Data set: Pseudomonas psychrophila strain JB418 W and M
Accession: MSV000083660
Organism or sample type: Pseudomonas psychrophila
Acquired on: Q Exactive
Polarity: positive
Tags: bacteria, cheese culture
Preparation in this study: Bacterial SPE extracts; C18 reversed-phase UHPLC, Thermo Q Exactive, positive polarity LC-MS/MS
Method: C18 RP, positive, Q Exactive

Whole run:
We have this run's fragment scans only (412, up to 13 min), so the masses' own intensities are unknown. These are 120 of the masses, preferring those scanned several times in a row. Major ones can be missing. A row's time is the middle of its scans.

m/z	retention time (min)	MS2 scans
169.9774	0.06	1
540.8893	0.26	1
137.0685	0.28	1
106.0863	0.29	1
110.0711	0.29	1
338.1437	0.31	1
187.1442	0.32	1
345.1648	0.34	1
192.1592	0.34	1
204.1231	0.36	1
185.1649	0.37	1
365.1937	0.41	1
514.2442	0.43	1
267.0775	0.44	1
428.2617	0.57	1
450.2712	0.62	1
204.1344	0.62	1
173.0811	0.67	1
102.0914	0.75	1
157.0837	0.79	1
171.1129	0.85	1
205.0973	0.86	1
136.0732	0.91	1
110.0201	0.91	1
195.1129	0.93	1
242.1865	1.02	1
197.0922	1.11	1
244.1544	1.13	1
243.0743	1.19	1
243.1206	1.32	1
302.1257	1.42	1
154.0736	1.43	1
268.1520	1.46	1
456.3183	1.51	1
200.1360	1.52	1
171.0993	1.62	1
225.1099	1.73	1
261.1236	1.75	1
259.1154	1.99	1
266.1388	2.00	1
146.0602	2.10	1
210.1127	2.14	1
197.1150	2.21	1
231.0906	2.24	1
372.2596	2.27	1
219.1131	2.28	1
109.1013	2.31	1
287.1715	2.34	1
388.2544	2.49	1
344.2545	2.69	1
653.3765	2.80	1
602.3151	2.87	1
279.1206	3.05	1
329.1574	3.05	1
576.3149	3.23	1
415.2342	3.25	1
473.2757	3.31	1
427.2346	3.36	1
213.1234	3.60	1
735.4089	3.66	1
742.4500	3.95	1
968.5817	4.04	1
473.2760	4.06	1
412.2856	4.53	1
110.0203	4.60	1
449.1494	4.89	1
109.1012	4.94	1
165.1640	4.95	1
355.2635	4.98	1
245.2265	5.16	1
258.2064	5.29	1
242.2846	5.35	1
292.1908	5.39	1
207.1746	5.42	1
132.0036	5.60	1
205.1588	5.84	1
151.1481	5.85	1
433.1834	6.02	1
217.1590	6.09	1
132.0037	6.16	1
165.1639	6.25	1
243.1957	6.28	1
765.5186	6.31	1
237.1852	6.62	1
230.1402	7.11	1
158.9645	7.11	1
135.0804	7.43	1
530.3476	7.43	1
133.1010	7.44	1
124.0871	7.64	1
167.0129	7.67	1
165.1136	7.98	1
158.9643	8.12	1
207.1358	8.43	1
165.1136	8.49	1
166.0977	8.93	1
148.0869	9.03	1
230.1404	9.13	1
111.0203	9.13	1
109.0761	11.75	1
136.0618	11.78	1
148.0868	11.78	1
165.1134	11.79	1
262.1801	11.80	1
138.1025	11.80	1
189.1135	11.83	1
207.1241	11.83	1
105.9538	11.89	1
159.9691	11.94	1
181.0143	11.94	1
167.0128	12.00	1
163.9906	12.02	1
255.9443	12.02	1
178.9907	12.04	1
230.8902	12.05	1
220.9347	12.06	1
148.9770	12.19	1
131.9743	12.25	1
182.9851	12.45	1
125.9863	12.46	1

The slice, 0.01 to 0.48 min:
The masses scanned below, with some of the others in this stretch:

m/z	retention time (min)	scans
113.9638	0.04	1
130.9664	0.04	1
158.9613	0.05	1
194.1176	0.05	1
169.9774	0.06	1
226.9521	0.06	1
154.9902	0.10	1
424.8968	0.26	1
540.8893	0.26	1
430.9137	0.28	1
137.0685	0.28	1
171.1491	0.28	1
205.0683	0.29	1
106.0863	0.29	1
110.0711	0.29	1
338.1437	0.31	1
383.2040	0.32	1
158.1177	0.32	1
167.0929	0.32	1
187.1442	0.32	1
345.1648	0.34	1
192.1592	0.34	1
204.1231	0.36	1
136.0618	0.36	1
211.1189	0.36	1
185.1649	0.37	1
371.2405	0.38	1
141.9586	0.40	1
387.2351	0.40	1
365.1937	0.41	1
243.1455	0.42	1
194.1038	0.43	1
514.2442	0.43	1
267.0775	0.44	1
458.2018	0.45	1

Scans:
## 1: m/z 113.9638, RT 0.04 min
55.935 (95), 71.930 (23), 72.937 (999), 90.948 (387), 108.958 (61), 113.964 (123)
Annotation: Likely inorganic or metal-containing ion.

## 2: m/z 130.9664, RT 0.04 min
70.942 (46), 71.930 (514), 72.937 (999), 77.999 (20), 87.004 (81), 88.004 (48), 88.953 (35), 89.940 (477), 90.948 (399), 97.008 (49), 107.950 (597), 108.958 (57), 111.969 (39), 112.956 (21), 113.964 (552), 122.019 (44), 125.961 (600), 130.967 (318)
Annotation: Likely inorganic or metal-containing ion.

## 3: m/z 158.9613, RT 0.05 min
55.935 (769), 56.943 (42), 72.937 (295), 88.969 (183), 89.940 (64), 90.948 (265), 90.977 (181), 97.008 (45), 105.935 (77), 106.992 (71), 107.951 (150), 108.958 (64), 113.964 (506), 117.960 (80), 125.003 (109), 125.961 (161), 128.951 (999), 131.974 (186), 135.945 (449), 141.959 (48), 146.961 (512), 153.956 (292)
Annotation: Likely salt cluster ion.

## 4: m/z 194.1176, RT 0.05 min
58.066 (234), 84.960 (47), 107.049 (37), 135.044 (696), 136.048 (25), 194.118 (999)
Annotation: [M]+ of C11H16NO2; best candidate, uncertain: (4-carboxyphenyl)methyl-trimethylazanium, C[N+](C)(C)Cc1ccc(C(=O)O)cc1.
Structure candidates for C11H16NO2 [M]+, most likely first: (4-carboxyphenyl)methyl-trimethylazanium, C[N+](C)(C)Cc1ccc(C(=O)O)cc1 58%; (3-carboxyphenyl)methyl-trimethylazanium, C[N+](C)(C)Cc1cccc(C(=O)O)c1 6%; not listed 36%
Assigned peaks: 194.118 C11H16NO2+ precursor; 135.044 C8H7O2+ (loss of C3H9N); 107.049 C7H7O+ (loss of C4H9NO); 58.066 C3H8N+

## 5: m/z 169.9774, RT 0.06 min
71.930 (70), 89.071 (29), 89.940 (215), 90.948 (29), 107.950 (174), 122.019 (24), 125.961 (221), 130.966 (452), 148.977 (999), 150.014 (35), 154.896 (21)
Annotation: Likely inorganic or metal-containing ion.

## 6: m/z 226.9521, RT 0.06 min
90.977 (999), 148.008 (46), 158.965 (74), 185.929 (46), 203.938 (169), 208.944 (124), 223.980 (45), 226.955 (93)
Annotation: Likely salt cluster ion.

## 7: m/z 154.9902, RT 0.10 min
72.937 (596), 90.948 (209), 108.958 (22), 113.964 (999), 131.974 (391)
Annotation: Likely inorganic or metal-containing ion.

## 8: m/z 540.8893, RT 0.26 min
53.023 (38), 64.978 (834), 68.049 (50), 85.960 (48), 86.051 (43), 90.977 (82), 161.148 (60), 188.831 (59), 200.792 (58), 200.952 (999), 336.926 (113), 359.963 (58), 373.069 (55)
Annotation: Likely inorganic or metal-containing ion.

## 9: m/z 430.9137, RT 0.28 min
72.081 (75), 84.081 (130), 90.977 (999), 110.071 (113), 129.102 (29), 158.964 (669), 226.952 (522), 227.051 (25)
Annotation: Likely salt cluster ion.

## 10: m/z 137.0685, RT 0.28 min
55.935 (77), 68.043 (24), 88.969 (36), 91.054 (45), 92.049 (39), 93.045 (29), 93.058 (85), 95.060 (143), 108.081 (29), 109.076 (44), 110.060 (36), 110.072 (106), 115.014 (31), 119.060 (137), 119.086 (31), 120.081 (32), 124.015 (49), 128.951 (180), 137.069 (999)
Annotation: Ion formula C5H10N2NaO+; adduct and structure open. This ion alone may not settle the call.

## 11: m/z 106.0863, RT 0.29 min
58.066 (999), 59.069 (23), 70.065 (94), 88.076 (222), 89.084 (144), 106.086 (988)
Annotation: Likely Diethanolamine, OCCNCCO (C4H11NO2, [M+H]+).
Structure candidates for C4H11NO2 [M+H]+, most likely first: Diethanolamine, OCCNCCO 78%; not listed 22%
Assigned peaks: 106.086 C4H12NO2+ precursor; 88.076 C4H10NO+ (loss of H2O); 70.065 C4H8N+ (loss of 2 H2O); 58.066 C3H8N+ (loss of CH4O2)

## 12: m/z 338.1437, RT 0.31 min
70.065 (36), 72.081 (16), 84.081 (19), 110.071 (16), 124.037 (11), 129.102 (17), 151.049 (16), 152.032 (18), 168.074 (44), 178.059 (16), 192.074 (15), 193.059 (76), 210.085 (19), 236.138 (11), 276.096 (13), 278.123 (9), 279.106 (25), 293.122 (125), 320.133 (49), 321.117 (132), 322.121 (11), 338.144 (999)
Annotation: [M+Na]+ of C12H21N5O5; probably N2-Acetyl-glutaminyl-glutamamide, CC(=O)NC(CCC(N)=O)C(=O)NC(CCC(N)=O)C(N)=O or a near isomer. Class: Carboxylic acids and derivatives.
Assigned peaks: 338.144 C12H21N5NaO5+ precursor; 321.117 C12H18N4NaO5+ (loss of NH3); 320.133 C12H19N5NaO4+ (loss of H2O); 293.122 C11H18N4NaO4+ (loss of CH3NO); 279.106 C10H16N4NaO4+ (loss of C2H5NO); 278.123 C10H17N5NaO3+ (loss of C2H4O2); 276.096 C11H15N3NaO4+ (loss of CH6N2O); 210.085 C7H13N3NaO3+; 193.059 C7H10N2NaO3+; 192.074 C7H11N3NaO2+; 178.059 C6H9N3NaO2+; 168.074 C5H11N3NaO2+; 152.032 C5H7NNaO3+; 129.102 C6H13N2O+; 124.037 C4H7NNaO2+; 110.071 C5H8N3+; 84.081 C5H10N+; 72.081 C4H10N+; 70.065 C4H8N+

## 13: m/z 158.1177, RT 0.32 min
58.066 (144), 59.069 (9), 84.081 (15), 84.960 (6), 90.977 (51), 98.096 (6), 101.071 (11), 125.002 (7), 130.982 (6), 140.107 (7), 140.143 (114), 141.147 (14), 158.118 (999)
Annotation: Ion formula C8H16NO2+; adduct and structure open.

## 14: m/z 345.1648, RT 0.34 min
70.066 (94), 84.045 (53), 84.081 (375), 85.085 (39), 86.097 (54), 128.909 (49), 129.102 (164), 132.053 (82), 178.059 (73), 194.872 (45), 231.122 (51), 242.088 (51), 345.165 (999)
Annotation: Low-mass fragments fit 129.102 C6H13N2O+, 86.097 C5H12N+, 84.081 C5H10N+, 84.045 C4H6NO+, 70.066 C4H8N+.

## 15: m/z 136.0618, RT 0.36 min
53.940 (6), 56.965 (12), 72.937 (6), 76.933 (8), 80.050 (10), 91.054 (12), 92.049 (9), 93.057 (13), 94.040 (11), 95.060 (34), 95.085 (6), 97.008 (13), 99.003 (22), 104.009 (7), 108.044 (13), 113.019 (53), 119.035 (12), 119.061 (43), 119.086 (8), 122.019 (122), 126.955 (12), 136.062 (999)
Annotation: Tentative composition C5H6N5+.

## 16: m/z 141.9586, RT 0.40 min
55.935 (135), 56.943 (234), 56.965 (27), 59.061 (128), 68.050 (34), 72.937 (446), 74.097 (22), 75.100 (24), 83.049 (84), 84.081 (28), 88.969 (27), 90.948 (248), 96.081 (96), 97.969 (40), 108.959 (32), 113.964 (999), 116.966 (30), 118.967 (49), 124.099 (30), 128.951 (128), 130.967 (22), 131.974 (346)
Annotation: Likely inorganic or metal-containing ion.

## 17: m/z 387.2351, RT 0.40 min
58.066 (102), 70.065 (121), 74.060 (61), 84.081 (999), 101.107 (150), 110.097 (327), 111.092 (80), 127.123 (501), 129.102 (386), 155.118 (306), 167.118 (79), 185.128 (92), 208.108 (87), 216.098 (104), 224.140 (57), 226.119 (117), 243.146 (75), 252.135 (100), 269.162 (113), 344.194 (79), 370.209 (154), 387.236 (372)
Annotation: Tentative composition C16H31N6O5+.
Assigned peaks: 387.236 C16H31N6O5+ precursor; 370.209 C16H28N5O5+ (loss of NH3); 344.194 C14H26N5O5+ (loss of C2H5N); 269.162 C12H21N4O3+; 252.135 C12H18N3O3+; 243.146 C10H19N4O3+; 226.119 C10H16N3O3+; 224.140 C11H18N3O2+; 216.098 C8H14N3O4+; 208.108 C10H14N3O2+; 185.128 C9H17N2O2+; 167.118 C9H15N2O+; 155.118 C8H15N2O+; 129.102 C6H13N2O+; 127.123 C7H15N2+; 111.092 C6H11N2+; 110.097 C7H12N+; 101.107 C5H13N2+; 84.081 C5H10N+; 74.060 C3H8NO+; 70.065 C4H8N+; 58.066 C3H8N+

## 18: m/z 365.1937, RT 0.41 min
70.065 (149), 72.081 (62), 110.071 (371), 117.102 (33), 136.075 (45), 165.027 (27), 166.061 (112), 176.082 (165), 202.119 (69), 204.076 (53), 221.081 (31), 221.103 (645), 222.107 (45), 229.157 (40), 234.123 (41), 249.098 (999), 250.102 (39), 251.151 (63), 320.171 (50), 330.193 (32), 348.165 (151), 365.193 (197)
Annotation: Likely formula C16H24N6O4 ([M+H]+, ion C16H25N6O4+).
Structure candidates for C16H24N6O4 [M+H]+, most likely first: CC(C)C(NC(=O)C(Cc1cnc[nH]1)NC(=O)C1CCC(=O)N1)C(N)=O 27%; not listed 73%
Assigned peaks: 365.193 C16H25N6O4+ precursor; 251.151 C12H19N4O2+; 249.098 C11H13N4O3+; 234.123 C12H16N3O2+; 221.103 C10H13N4O2+; 202.119 C8H16N3O3+; 176.082 C9H10N3O+; 166.061 C7H8N3O2+; 136.075 C8H10NO+; 110.071 C5H8N3+; 72.081 C4H10N+; 70.065 C4H8N+

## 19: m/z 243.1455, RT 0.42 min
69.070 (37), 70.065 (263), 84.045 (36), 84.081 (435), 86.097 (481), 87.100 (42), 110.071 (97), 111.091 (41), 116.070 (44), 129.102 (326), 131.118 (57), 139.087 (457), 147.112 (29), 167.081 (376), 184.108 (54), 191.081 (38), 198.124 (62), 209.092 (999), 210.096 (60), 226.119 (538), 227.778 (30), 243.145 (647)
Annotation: Ion formula C10H19N4O3+; adduct and structure open. Class: Carboxylic acids and derivatives.
Structure candidates for C10H18N4O3 [M+H]+, most likely first: 2-amino-N-(2-oxoazepan-3-yl)butanediamide, NC(=O)CC(N)C(=O)NC1CCCCNC1=O 29%; 2-[5-(4-aminobutyl)-3,6-dioxopiperazin-2-yl]acetamide, NCCCCC1NC(=O)C(CC(N)=O)NC1=O (in silico) 3%; not listed 68%
Assigned peaks: 243.145 C10H19N4O3+ precursor; 226.119 C10H16N3O3+ (loss of NH3); 198.124 C9H16N3O2+ (loss of CH3NO); 184.108 C8H14N3O2+ (loss of C2H5NO); 167.081 C8H11N2O2+ (loss of C2H8N2O); 139.087 C7H11N2O+; 131.118 C6H15N2O+; 129.102 C6H13N2O+; 116.070 C5H10NO2+; 111.091 C6H11N2+; 110.071 C5H8N3+; 86.097 C5H12N+; 84.081 C5H10N+; 70.065 C4H8N+

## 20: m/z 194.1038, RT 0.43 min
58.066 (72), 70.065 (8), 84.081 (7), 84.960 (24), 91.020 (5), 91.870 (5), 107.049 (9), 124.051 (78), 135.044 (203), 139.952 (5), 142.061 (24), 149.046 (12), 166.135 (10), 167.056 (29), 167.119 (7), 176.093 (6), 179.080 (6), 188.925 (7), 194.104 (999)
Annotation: Likely formula C8H11N5O ([M+H]+, ion C8H12N5O+).

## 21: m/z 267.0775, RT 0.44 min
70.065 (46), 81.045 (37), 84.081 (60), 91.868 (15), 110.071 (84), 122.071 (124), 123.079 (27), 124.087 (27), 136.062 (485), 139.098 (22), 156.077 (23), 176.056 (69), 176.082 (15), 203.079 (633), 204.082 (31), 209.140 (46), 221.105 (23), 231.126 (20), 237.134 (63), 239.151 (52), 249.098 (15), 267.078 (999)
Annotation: Tentative composition C10H16N2NaO3S+.
Structure candidates for C10H16N2O3S [M+Na]+, most likely first: Cyclo(L-Pro-OMet), C[S+]([O-])CCC1NC(=O)C2CCCN2C1=O 50%; not listed 50%
Assigned peaks: 267.078 C10H16N2NaO3S+ precursor; 203.079 C9H12N2NaO2+ (loss of CH4OS); 176.056 C7H9N2NaO2+•; 84.081 C5H10N+; 81.045 C4H5N2+; 70.065 C4H8N+

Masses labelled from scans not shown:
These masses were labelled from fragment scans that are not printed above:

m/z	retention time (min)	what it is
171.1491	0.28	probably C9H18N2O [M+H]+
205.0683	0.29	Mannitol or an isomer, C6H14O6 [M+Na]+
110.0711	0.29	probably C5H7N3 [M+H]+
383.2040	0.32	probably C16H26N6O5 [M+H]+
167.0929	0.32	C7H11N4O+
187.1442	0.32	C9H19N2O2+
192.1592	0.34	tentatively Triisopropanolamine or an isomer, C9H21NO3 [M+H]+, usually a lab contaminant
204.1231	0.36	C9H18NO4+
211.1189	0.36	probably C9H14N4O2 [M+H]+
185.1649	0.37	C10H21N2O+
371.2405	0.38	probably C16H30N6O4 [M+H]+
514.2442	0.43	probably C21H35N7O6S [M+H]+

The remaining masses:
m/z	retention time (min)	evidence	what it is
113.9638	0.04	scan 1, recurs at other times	probably an inorganic or metal-containing ion (perhaps background, or a peak's tail)
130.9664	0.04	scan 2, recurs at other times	probably an inorganic or metal-containing ion (perhaps background, or a peak's tail)
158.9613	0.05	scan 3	probably a salt cluster ion
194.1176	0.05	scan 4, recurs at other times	tentatively (4-carboxyphenyl)methyl-trimethylazanium, C11H16NO2 [M]+, usually a lab contaminant (perhaps background, or a peak's tail)
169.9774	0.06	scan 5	probably an inorganic or metal-containing ion
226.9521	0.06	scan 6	probably a salt cluster ion
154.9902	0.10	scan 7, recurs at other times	probably an inorganic or metal-containing ion (perhaps background, or a peak's tail)
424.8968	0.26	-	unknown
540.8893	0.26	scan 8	probably an inorganic or metal-containing ion
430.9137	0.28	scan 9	probably a salt cluster ion
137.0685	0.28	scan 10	probably C5H10N2NaO+
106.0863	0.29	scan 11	likely Diethanolamine, C4H11NO2 [M+H]+, usually a lab contaminant
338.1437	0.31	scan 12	likely N2-Acetyl-glutaminyl-glutamamide or an isomer, C12H21N5O5 [M+Na]+
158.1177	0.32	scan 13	probably C8H16NO2+
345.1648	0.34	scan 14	unknown
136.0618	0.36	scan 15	tentatively C5H6N5+
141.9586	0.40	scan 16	probably an inorganic or metal-containing ion
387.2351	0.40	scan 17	tentatively C16H31N6O5+
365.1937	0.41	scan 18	probably C16H24N6O4 [M+H]+
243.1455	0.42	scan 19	C10H19N4O3+
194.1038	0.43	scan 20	probably C8H11N5O [M+H]+
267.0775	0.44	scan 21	tentatively C10H16N2NaO3S+
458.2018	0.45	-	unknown